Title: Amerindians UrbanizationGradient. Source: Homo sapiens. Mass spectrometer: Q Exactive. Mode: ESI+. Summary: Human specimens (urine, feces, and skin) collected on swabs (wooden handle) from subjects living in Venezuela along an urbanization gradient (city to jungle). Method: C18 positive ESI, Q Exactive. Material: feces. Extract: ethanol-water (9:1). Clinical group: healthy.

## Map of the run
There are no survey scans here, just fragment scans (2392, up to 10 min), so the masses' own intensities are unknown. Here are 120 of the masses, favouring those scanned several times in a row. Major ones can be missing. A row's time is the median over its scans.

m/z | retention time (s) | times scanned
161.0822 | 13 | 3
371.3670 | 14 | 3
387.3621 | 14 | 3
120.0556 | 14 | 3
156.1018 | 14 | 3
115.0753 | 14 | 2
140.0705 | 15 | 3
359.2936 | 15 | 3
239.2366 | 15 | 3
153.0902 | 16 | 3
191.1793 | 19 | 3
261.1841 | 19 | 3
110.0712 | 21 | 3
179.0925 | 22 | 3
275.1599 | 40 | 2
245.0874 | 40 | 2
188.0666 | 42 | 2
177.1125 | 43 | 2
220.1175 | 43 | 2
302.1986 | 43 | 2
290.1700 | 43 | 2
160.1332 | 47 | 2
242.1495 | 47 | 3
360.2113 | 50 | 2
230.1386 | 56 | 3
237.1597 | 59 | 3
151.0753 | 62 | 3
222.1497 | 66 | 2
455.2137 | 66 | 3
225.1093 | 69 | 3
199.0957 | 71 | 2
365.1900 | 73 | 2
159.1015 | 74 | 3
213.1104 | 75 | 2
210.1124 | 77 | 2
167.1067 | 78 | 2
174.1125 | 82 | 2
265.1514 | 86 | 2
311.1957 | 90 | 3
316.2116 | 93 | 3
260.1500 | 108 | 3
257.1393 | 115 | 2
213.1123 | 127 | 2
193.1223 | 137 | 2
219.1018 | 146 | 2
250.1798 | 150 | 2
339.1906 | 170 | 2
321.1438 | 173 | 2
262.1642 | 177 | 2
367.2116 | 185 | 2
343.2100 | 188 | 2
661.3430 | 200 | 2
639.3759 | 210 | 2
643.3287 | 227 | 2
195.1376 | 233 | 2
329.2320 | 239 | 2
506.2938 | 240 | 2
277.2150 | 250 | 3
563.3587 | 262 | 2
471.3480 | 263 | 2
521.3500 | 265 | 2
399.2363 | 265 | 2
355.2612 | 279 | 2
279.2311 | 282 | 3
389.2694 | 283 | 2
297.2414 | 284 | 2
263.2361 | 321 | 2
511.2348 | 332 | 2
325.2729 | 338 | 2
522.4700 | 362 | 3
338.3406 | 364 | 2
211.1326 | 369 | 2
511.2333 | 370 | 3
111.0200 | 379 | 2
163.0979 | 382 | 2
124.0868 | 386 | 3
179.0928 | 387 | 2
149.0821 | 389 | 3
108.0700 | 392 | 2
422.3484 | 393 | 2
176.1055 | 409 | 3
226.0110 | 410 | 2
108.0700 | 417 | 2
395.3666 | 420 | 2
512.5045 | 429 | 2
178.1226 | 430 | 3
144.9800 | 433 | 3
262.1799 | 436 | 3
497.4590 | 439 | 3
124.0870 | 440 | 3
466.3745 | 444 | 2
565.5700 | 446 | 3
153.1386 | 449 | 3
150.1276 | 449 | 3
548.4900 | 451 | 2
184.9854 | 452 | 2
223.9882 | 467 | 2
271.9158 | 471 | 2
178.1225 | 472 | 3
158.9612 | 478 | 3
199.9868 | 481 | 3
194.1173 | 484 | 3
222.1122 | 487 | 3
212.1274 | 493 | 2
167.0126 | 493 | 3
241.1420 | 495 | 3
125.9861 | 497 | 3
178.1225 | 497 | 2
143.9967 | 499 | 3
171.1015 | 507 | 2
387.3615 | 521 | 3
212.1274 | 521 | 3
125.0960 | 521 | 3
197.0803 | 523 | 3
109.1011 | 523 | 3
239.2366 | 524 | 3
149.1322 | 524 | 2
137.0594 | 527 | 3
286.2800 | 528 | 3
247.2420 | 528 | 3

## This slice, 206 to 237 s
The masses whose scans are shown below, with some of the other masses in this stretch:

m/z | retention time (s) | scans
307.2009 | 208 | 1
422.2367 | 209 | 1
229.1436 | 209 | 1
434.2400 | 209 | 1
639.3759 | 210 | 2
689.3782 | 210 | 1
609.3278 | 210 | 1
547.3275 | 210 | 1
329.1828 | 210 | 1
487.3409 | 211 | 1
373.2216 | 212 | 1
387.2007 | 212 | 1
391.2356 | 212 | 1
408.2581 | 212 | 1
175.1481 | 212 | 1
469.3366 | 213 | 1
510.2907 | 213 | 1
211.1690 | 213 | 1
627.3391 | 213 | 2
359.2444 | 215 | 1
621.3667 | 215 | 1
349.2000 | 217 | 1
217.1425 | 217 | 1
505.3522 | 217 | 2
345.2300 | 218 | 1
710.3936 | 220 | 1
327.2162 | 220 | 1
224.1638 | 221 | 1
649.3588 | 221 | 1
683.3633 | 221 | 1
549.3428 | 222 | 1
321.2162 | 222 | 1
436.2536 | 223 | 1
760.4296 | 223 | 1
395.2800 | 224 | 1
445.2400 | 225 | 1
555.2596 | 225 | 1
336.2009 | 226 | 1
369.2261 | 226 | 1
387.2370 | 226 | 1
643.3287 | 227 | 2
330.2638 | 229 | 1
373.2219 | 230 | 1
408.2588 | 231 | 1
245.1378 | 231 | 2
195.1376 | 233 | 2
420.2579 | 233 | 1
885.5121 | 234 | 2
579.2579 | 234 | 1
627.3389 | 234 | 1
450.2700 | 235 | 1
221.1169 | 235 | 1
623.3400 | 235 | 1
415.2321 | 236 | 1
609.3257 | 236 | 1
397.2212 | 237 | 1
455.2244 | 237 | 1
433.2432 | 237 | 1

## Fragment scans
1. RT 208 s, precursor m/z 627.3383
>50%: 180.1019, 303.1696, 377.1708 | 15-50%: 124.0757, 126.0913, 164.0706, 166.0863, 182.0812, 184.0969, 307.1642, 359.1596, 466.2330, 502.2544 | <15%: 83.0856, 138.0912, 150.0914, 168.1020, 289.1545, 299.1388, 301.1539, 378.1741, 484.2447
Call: C33H47N4O8+; most likely C33H46N4O8 as [M+H]+. No structure assigned. Likely class: Tetrapyrroles and derivatives.
Peak assignments: 502.2544: C26H36N3O7+ | 466.2330: C26H32N3O5+ | 377.1708: C19H25N2O6+ | 359.1596: C19H23N2O5+ | 307.1642: C16H23N2O4+ | 303.1696: C17H23N2O3+ | 301.1539: C17H21N2O3+ | 299.1388: C17H19N2O3+ | 289.1545: C16H21N2O3+ | 184.0969: C9H14NO3+ | 182.0812: C9H12NO3+ | 180.1019: C10H14NO2+ | 168.1020: C9H14NO2+ | 166.0863: C9H12NO2+ | 164.0706: C9H10NO2+ | 150.0914: C9H12NO+ | 138.0912: C8H12NO+ | 126.0913: C7H12NO+ | 124.0757: C7H10NO+ | 83.0856: C6H11+

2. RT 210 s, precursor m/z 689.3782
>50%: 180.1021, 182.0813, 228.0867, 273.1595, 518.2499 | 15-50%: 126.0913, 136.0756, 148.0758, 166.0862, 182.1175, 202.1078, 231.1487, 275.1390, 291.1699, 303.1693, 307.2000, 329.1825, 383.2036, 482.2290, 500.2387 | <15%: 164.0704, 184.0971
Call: Not annotated.

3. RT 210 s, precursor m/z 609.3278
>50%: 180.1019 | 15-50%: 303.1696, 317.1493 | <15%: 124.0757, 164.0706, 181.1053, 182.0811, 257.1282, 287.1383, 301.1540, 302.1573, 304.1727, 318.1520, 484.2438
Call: Elutes with scan 1, and together they fit one molecule, C33H46N4O8, as [M+H]+ there and [M+H-H2O]+ here. So this ion is probably C33H45N4O7+.
Peak assignments: 484.2438: C26H34N3O6+ | 317.1493: C17H21N2O4+ | 303.1696: C17H23N2O3+ | 301.1540: C17H21N2O3+ | 287.1383: C16H19N2O3+ | 180.1019: C10H14NO2+ | 124.0757: C7H10NO+

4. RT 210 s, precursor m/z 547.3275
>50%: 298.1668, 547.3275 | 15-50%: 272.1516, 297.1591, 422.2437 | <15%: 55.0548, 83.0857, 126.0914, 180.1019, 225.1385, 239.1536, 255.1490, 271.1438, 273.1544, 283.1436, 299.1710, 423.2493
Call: Tentative composition C32H43N4O4+. A better scan would help confirm this.
Peak assignments: 547.3275: precursor | 422.2437: C25H32N3O3+ | 298.1668: C18H22N2O2+• | 297.1591: C18H21N2O2+ | 272.1516: C16H20N2O2+• | 271.1438: C16H19N2O2+ | 225.1385: C15H17N2+ | 180.1019: C10H14NO2+ | 126.0914: C7H12NO+ | 83.0857: C6H11+ | 55.0548: C4H7+

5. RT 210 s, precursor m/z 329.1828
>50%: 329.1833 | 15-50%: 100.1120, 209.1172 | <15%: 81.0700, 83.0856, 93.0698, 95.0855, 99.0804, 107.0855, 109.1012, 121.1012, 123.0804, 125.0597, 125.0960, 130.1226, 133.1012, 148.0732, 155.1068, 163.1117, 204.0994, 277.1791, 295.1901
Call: By mass alone: 133.1012 C10H13+, 109.1012 C8H13+, 107.0855 C8H11+, 100.1120 C6H14N+, 95.0855 C7H11+, 93.0698 C7H9+, 83.0856 C6H11+, 81.0700 C6H9+.

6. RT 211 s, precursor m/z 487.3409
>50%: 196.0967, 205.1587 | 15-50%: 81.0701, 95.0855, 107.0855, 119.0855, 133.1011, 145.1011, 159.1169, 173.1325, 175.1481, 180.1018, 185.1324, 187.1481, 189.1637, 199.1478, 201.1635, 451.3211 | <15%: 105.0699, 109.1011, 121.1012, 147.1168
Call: C30H47O5+; most likely C30H46O5 as [M+H]+. No structure assigned. Likely class: Prenol lipids.
Peak assignments: 451.3211: C30H43O3+ (loss of 2 H2O) | 205.1587: C14H21O+ | 201.1635: C15H21+ | 199.1478: C15H19+ | 189.1637: C14H21+ | 187.1481: C14H19+ | 185.1324: C14H17+ | 175.1481: C13H19+ | 173.1325: C13H17+ | 159.1169: C12H15+ | 147.1168: C11H15+ | 145.1011: C11H13+ | 133.1011: C10H13+ | 119.0855: C9H11+ | 109.1011: C8H13+ | 107.0855: C8H11+ | 105.0699: C8H9+ | 95.0855: C7H11+ | 81.0701: C6H9+

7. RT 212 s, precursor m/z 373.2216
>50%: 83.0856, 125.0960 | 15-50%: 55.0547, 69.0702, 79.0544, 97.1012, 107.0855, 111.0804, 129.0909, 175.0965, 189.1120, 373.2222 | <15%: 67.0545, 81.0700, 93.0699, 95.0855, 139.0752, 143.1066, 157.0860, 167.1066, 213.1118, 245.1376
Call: Tentative composition C19H33O7+.
Peak assignments: 373.2222: precursor | 245.1376: C12H21O5+ | 213.1118: C11H17O4+ | 189.1120: C9H17O4+ | 175.0965: C8H15O4+ | 167.1066: C10H15O2+ | 157.0860: C8H13O3+ | 143.1066: C8H15O2+ | 139.0752: C8H11O2+ | 129.0909: C7H13O2+ | 111.0804: C7H11O+ | 107.0855: C8H11+ | 97.1012: C7H13+ | 95.0855: C7H11+ | 93.0699: C7H9+ | 83.0856: C6H11+ | 81.0700: C6H9+ | 79.0544: C6H7+ | 69.0702: C5H9+ | 67.0545: C5H7+ | 55.0547: C4H7+

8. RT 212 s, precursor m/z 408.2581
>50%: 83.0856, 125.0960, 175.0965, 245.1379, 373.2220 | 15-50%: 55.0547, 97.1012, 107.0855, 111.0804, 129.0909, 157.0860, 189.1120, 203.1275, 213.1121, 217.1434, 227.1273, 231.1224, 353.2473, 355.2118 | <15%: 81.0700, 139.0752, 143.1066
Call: C19H38NO8+; most likely C19H34O8 as [M+NH4]+. No structure assigned.
Peak assignments: 373.2220: C19H33O7+ (loss of H2O + NH3) | 355.2118: C19H31O6+ (loss of 2 H2O + NH3) | 245.1379: C12H21O5+ | 231.1224: C11H19O5+ | 217.1434: C11H21O4+ | 213.1121: C11H17O4+ | 203.1275: C10H19O4+ | 189.1120: C9H17O4+ | 175.0965: C8H15O4+ | 157.0860: C8H13O3+ | 143.1066: C8H15O2+ | 139.0752: C8H11O2+ | 129.0909: C7H13O2+ | 111.0804: C7H11O+ | 107.0855: C8H11+ | 97.1012: C7H13+ | 83.0856: C6H11+ | 81.0700: C6H9+ | 55.0547: C4H7+

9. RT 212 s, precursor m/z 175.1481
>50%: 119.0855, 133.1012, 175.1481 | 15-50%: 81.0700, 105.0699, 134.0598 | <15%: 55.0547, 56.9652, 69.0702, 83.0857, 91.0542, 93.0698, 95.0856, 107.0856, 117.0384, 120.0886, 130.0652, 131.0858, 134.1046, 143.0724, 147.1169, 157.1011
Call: Ion formula C13H19+; adduct and structure open.
Candidates for C13H20O [M+H-H2O]+, with the chance of each: 2,5,5-trimethyl-1,3,6,7-tetrahydronaphthalen-2-ol, CC1(O)CC=C2C(=CCCC2(C)C)C1, p=0.12 | CC1=CC2=CC(O)CC(C)(C)C2CC1 (in silico), p=0.03 | not listed, p=0.85
Peak assignments: 175.1481: precursor | 147.1169: C11H15+ (loss of C2H4) | 133.1012: C10H13+ (loss of C3H6) | 131.0858: C10H11+ (loss of C3H8) | 119.0855: C9H11+ (loss of C4H8) | 107.0856: C8H11+ (loss of C5H8) | 105.0699: C8H9+ (loss of C5H10) | 95.0856: C7H11+ (loss of C6H8) | 93.0698: C7H9+ (loss of C6H10) | 91.0542: C7H7+ (loss of C6H12) | 83.0857: C6H11+ (loss of C7H8) | 81.0700: C6H9+ (loss of C7H10) | 69.0702: C5H9+ | 55.0547: C4H7+

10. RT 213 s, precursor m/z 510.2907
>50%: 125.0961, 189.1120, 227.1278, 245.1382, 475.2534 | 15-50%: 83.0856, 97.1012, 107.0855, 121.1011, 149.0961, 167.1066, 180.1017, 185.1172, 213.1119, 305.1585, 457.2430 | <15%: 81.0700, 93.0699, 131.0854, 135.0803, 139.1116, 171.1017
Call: C23H44NO11+; most likely C23H40O11 as [M+NH4]+. No structure assigned.
Peak assignments: 475.2534: C23H39O10+ (loss of H2O + NH3) | 457.2430: C23H37O9+ (loss of 2 H2O + NH3) | 305.1585: C14H25O7+ | 245.1382: C12H21O5+ | 227.1278: C12H19O4+ | 213.1119: C11H17O4+ | 189.1120: C9H17O4+ | 185.1172: C10H17O3+ | 180.1017: C10H14NO2+ | 171.1017: C9H15O3+ | 167.1066: C10H15O2+ | 149.0961: C10H13O+ | 139.1116: C9H15O+ | 135.0803: C9H11O+ | 131.0854: C10H11+ | 107.0855: C8H11+ | 97.1012: C7H13+ | 93.0699: C7H9+ | 83.0856: C6H11+ | 81.0700: C6H9+

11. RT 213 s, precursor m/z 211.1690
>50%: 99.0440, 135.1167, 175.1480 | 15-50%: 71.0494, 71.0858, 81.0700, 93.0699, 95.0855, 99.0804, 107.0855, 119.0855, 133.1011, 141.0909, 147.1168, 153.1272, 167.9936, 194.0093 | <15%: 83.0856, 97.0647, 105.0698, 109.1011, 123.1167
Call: C13H23O2+; most likely C13H22O2 as [M+H]+. No structure assigned.
Peak assignments: 175.1480: C13H19+ (loss of 2 H2O) | 153.1272: C10H17O+ (loss of C3H6O) | 147.1168: C11H15+ | 141.0909: C8H13O2+ (loss of C5H10) | 135.1167: C10H15+ (loss of C3H8O2) | 133.1011: C10H13+ | 123.1167: C9H15+ (loss of C4H8O2) | 109.1011: C8H13+ | 107.0855: C8H11+ | 105.0698: C8H9+ | 99.0804: C6H11O+ | 99.0440: C5H7O2+ | 97.0647: C6H9O+ | 95.0855: C7H11+ | 93.0699: C7H9+ | 83.0856: C6H11+ | 81.0700: C6H9+ | 71.0858: C5H11+ | 71.0494: C4H7O+

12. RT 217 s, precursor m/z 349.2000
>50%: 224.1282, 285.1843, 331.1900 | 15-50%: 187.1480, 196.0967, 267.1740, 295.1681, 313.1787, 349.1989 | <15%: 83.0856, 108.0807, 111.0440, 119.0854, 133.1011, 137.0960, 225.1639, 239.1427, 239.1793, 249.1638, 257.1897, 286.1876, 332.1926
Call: C20H29O5+; most likely C20H28O5 as [M+H]+. No structure assigned.
Peak assignments: 349.1989: precursor | 331.1900: C20H27O4+ (loss of H2O) | 313.1787: C20H25O3+ (loss of 2 H2O) | 295.1681: C20H23O2+ (loss of 3 H2O) | 285.1843: C19H25O2+ (loss of CH2O2 + H2O) | 267.1740: C19H23O+ | 257.1897: C18H25O+ (loss of C2H4O4) | 249.1638: C19H21+ | 239.1793: C18H23+ | 239.1427: C17H19O+ | 225.1639: C17H21+ | 187.1480: C14H19+ | 137.0960: C9H13O+ | 133.1011: C10H13+ | 119.0854: C9H11+ | 111.0440: C6H7O2+ | 83.0856: C6H11+

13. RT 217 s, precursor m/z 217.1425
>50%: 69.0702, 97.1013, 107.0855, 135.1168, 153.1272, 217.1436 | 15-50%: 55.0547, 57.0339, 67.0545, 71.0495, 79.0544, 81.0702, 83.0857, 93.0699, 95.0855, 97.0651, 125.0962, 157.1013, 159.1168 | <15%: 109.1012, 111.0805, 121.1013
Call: Ion formula C11H21O4+; adduct and structure open.
Peak assignments: 217.1436: precursor | 153.1272: C10H17O+ (loss of CH2O2 + H2O) | 135.1168: C10H15+ | 111.0805: C7H11O+ | 109.1012: C8H13+ | 107.0855: C8H11+ | 97.1013: C7H13+ | 97.0651: C6H9O+ | 95.0855: C7H11+ | 93.0699: C7H9+ | 83.0857: C6H11+ | 81.0702: C6H9+ | 79.0544: C6H7+ | 71.0495: C4H7O+ | 69.0702: C5H9+ | 67.0545: C5H7+ | 57.0339: C3H5O+ | 55.0547: C4H7+

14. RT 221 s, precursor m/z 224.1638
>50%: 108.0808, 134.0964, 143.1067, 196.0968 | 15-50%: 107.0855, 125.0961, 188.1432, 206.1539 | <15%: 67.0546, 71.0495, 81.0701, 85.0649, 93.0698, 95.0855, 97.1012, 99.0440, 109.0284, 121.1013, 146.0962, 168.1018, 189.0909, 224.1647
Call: C13H22NO2+; most likely C13H21NO2 as [M+H]+. No structure assigned.
Peak assignments: 224.1647: precursor | 206.1539: C13H20NO+ (loss of H2O) | 188.1432: C13H18N+ (loss of 2 H2O) | 168.1018: C9H14NO2+ (loss of C4H8) | 146.0962: C10H12N+ | 143.1067: C8H15O2+ (loss of C5H7N) | 134.0964: C9H12N+ (loss of C4H10O2) | 109.0284: C6H5O2+ | 108.0808: C7H10N+ | 107.0855: C8H11+ | 99.0440: C5H7O2+ | 97.1012: C7H13+ | 95.0855: C7H11+ | 93.0698: C7H9+ | 85.0649: C5H9O+ | 81.0701: C6H9+ | 71.0495: C4H7O+ | 67.0546: C5H7+

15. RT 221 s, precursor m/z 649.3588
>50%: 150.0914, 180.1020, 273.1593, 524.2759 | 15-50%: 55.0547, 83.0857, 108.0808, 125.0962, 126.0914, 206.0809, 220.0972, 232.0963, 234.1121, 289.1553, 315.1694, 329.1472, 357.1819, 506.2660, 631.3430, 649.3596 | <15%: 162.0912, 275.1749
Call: C36H49N4O7+; most likely C36H48N4O7 as [M+H]+. No structure assigned.
Peak assignments: 649.3596: precursor | 357.1819: C20H25N2O4+ | 315.1694: C18H23N2O3+ | 289.1553: C16H21N2O3+ | 275.1749: C16H23N2O2+ | 273.1593: C16H21N2O2+ | 234.1121: C13H16NO3+ | 232.0963: C13H14NO3+ | 220.0972: C12H14NO3+ | 206.0809: C11H12NO3+ | 180.1020: C10H14NO2+ | 162.0912: C10H12NO+ | 150.0914: C9H12NO+ | 126.0914: C7H12NO+ | 108.0808: C7H10N+ | 83.0857: C6H11+ | 55.0547: C4H7+

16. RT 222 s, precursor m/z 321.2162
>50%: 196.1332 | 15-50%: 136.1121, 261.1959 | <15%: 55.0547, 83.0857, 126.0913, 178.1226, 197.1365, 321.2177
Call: Tentative composition C18H29N2O3+.
Peak assignments: 321.2177: precursor | 261.1959: C16H25N2O+ (loss of C2H4O2) | 196.1332: C11H18NO2+ | 178.1226: C11H16NO+ | 136.1121: C9H14N+ | 126.0913: C7H12NO+ | 83.0857: C6H11+

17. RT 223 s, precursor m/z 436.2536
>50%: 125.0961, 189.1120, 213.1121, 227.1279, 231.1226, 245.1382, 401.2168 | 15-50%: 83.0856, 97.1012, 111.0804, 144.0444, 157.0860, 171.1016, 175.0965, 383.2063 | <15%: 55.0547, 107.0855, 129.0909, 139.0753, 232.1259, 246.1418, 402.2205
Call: Ion formula C20H38NO9+; adduct and structure open. Likely class: Glycerolipids.
Peak assignments: 401.2168: C20H33O8+ (loss of H2O + NH3) | 383.2063: C20H31O7+ (loss of 2 H2O + NH3) | 245.1382: C12H21O5+ | 231.1226: C11H19O5+ | 227.1279: C12H19O4+ | 213.1121: C11H17O4+ | 189.1120: C9H17O4+ | 175.0965: C8H15O4+ | 171.1016: C9H15O3+ | 157.0860: C8H13O3+ | 139.0753: C8H11O2+ | 129.0909: C7H13O2+ | 111.0804: C7H11O+ | 107.0855: C8H11+ | 97.1012: C7H13+ | 83.0856: C6H11+ | 55.0547: C4H7+

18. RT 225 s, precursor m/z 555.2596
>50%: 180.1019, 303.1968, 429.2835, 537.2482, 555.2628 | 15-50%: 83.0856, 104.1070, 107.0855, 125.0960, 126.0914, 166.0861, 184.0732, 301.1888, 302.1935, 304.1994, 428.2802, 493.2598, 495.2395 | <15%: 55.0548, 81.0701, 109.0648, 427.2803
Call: Neutral losses: H2O to 537.2482, C2H4O2 to 495.2395. By mass alone: 107.0855 C8H11+, 104.1070 C5H14NO+, 83.0856 C6H11+, 81.0701 C6H9+, 55.0548 C4H7+. Possible markers: 104.1070 (choline).

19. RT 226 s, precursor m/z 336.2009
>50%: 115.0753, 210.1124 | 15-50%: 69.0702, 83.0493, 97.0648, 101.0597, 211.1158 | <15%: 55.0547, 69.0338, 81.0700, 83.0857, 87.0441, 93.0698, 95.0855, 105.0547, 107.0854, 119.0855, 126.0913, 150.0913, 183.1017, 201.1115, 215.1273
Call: C15H30NO7+; most likely C15H26O7 as [M+NH4]+. No structure assigned. A better scan would help confirm this.
Peak assignments: 215.1273: C11H19O4+ | 201.1115: C10H17O4+ | 183.1017: C10H15O3+ | 150.0913: C9H12NO+ | 119.0855: C9H11+ | 115.0753: C6H11O2+ | 107.0854: C8H11+ | 105.0547: C4H9O3+ | 101.0597: C5H9O2+ | 97.0648: C6H9O+ | 95.0855: C7H11+ | 93.0698: C7H9+ | 87.0441: C4H7O2+ | 83.0857: C6H11+ | 83.0493: C5H7O+ | 81.0700: C6H9+ | 69.0702: C5H9+ | 69.0338: C4H5O+ | 55.0547: C4H7+

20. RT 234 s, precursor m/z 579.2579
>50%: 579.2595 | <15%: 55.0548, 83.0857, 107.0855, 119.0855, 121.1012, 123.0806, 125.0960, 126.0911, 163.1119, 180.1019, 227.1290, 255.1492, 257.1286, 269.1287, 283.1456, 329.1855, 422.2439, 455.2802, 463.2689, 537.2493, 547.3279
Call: Neutral losses: C2H2O to 537.2493. By mass alone: 119.0855 C9H11+, 107.0855 C8H11+, 83.0857 C6H11+, 55.0548 C4H7+.

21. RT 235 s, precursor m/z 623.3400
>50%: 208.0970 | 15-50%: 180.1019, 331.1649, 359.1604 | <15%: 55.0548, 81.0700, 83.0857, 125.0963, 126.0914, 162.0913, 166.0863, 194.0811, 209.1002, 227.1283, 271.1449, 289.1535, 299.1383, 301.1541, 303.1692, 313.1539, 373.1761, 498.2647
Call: Tentative composition C31H52NaO11+. This ion alone may not settle the call. Much of the strong signal is not assigned to this ion.

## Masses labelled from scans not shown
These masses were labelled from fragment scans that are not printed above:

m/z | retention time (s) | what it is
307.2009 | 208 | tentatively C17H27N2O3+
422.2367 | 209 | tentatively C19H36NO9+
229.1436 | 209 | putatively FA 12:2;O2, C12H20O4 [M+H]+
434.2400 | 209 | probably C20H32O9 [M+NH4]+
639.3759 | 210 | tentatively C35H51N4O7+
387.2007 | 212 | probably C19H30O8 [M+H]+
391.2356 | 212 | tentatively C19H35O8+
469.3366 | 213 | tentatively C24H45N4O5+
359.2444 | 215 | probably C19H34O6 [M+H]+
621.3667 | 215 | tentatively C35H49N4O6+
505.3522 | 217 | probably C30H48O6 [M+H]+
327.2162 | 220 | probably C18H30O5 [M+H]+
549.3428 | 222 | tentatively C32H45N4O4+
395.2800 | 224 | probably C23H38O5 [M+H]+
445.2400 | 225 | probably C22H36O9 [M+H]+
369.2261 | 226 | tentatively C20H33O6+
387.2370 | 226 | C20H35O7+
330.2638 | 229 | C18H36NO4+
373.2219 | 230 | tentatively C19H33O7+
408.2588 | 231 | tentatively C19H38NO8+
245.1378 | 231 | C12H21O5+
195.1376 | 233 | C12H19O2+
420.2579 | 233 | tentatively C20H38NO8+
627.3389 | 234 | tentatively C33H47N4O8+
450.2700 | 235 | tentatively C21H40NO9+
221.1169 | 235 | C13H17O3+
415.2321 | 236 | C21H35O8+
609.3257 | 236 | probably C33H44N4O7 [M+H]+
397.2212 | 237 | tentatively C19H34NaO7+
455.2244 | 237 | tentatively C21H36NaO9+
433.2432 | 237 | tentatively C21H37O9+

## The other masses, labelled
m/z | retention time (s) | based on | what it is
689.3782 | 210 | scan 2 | no label
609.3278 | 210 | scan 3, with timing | probably [M+H-H2O]+ of the molecule that gives 627.3391 (C33H46N4O8)
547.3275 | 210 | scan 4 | tentatively C32H43N4O4+
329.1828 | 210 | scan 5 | no label
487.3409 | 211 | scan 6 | probably C30H46O5 [M+H]+
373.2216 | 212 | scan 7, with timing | probably [M+H-H2O]+ of the molecule that gives 408.2581 (C19H34O8)
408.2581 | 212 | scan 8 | probably C19H34O8 [M+NH4]+
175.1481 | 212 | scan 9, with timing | probably [M+H-2H2O]+ of the molecule that gives 211.1690 (C13H22O2)
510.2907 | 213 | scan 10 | probably C23H40O11 [M+NH4]+
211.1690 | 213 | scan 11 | probably C13H22O2 [M+H]+
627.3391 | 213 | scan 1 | probably C33H46N4O8 [M+H]+
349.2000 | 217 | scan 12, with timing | probably C20H28O5 [M+H]+, though it may just be [M+Na]+ of the molecule that gives 327.2162 (C18H30O5)
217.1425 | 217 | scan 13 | C11H21O4+
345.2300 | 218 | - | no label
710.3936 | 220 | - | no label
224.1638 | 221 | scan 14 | probably C13H21NO2 [M+H]+
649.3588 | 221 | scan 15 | probably C36H48N4O7 [M+H]+
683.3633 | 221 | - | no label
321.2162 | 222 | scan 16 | tentatively C18H29N2O3+
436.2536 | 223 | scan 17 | C20H38NO9+
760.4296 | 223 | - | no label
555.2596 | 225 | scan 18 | no label
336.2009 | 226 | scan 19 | probably C15H26O7 [M+NH4]+
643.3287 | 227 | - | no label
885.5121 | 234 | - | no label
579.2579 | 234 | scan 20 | no label
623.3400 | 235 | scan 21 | tentatively C31H52NaO11+ (the spectrum may be mixed)

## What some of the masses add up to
- At 212 s, 2 masses probably come from one molecule, C19H34O8: 408.2581 [M+NH4]+ and 373.2216 [M+H-H2O]+.
- At 213 s, 2 masses probably come from one molecule, C13H22O2: 211.1690 [M+H]+ and 175.1481 [M+H-2H2O]+.
- At 213 s, 2 masses probably come from one molecule, C33H46N4O8: 627.3391 [M+H]+ and 609.3278 [M+H-H2O]+.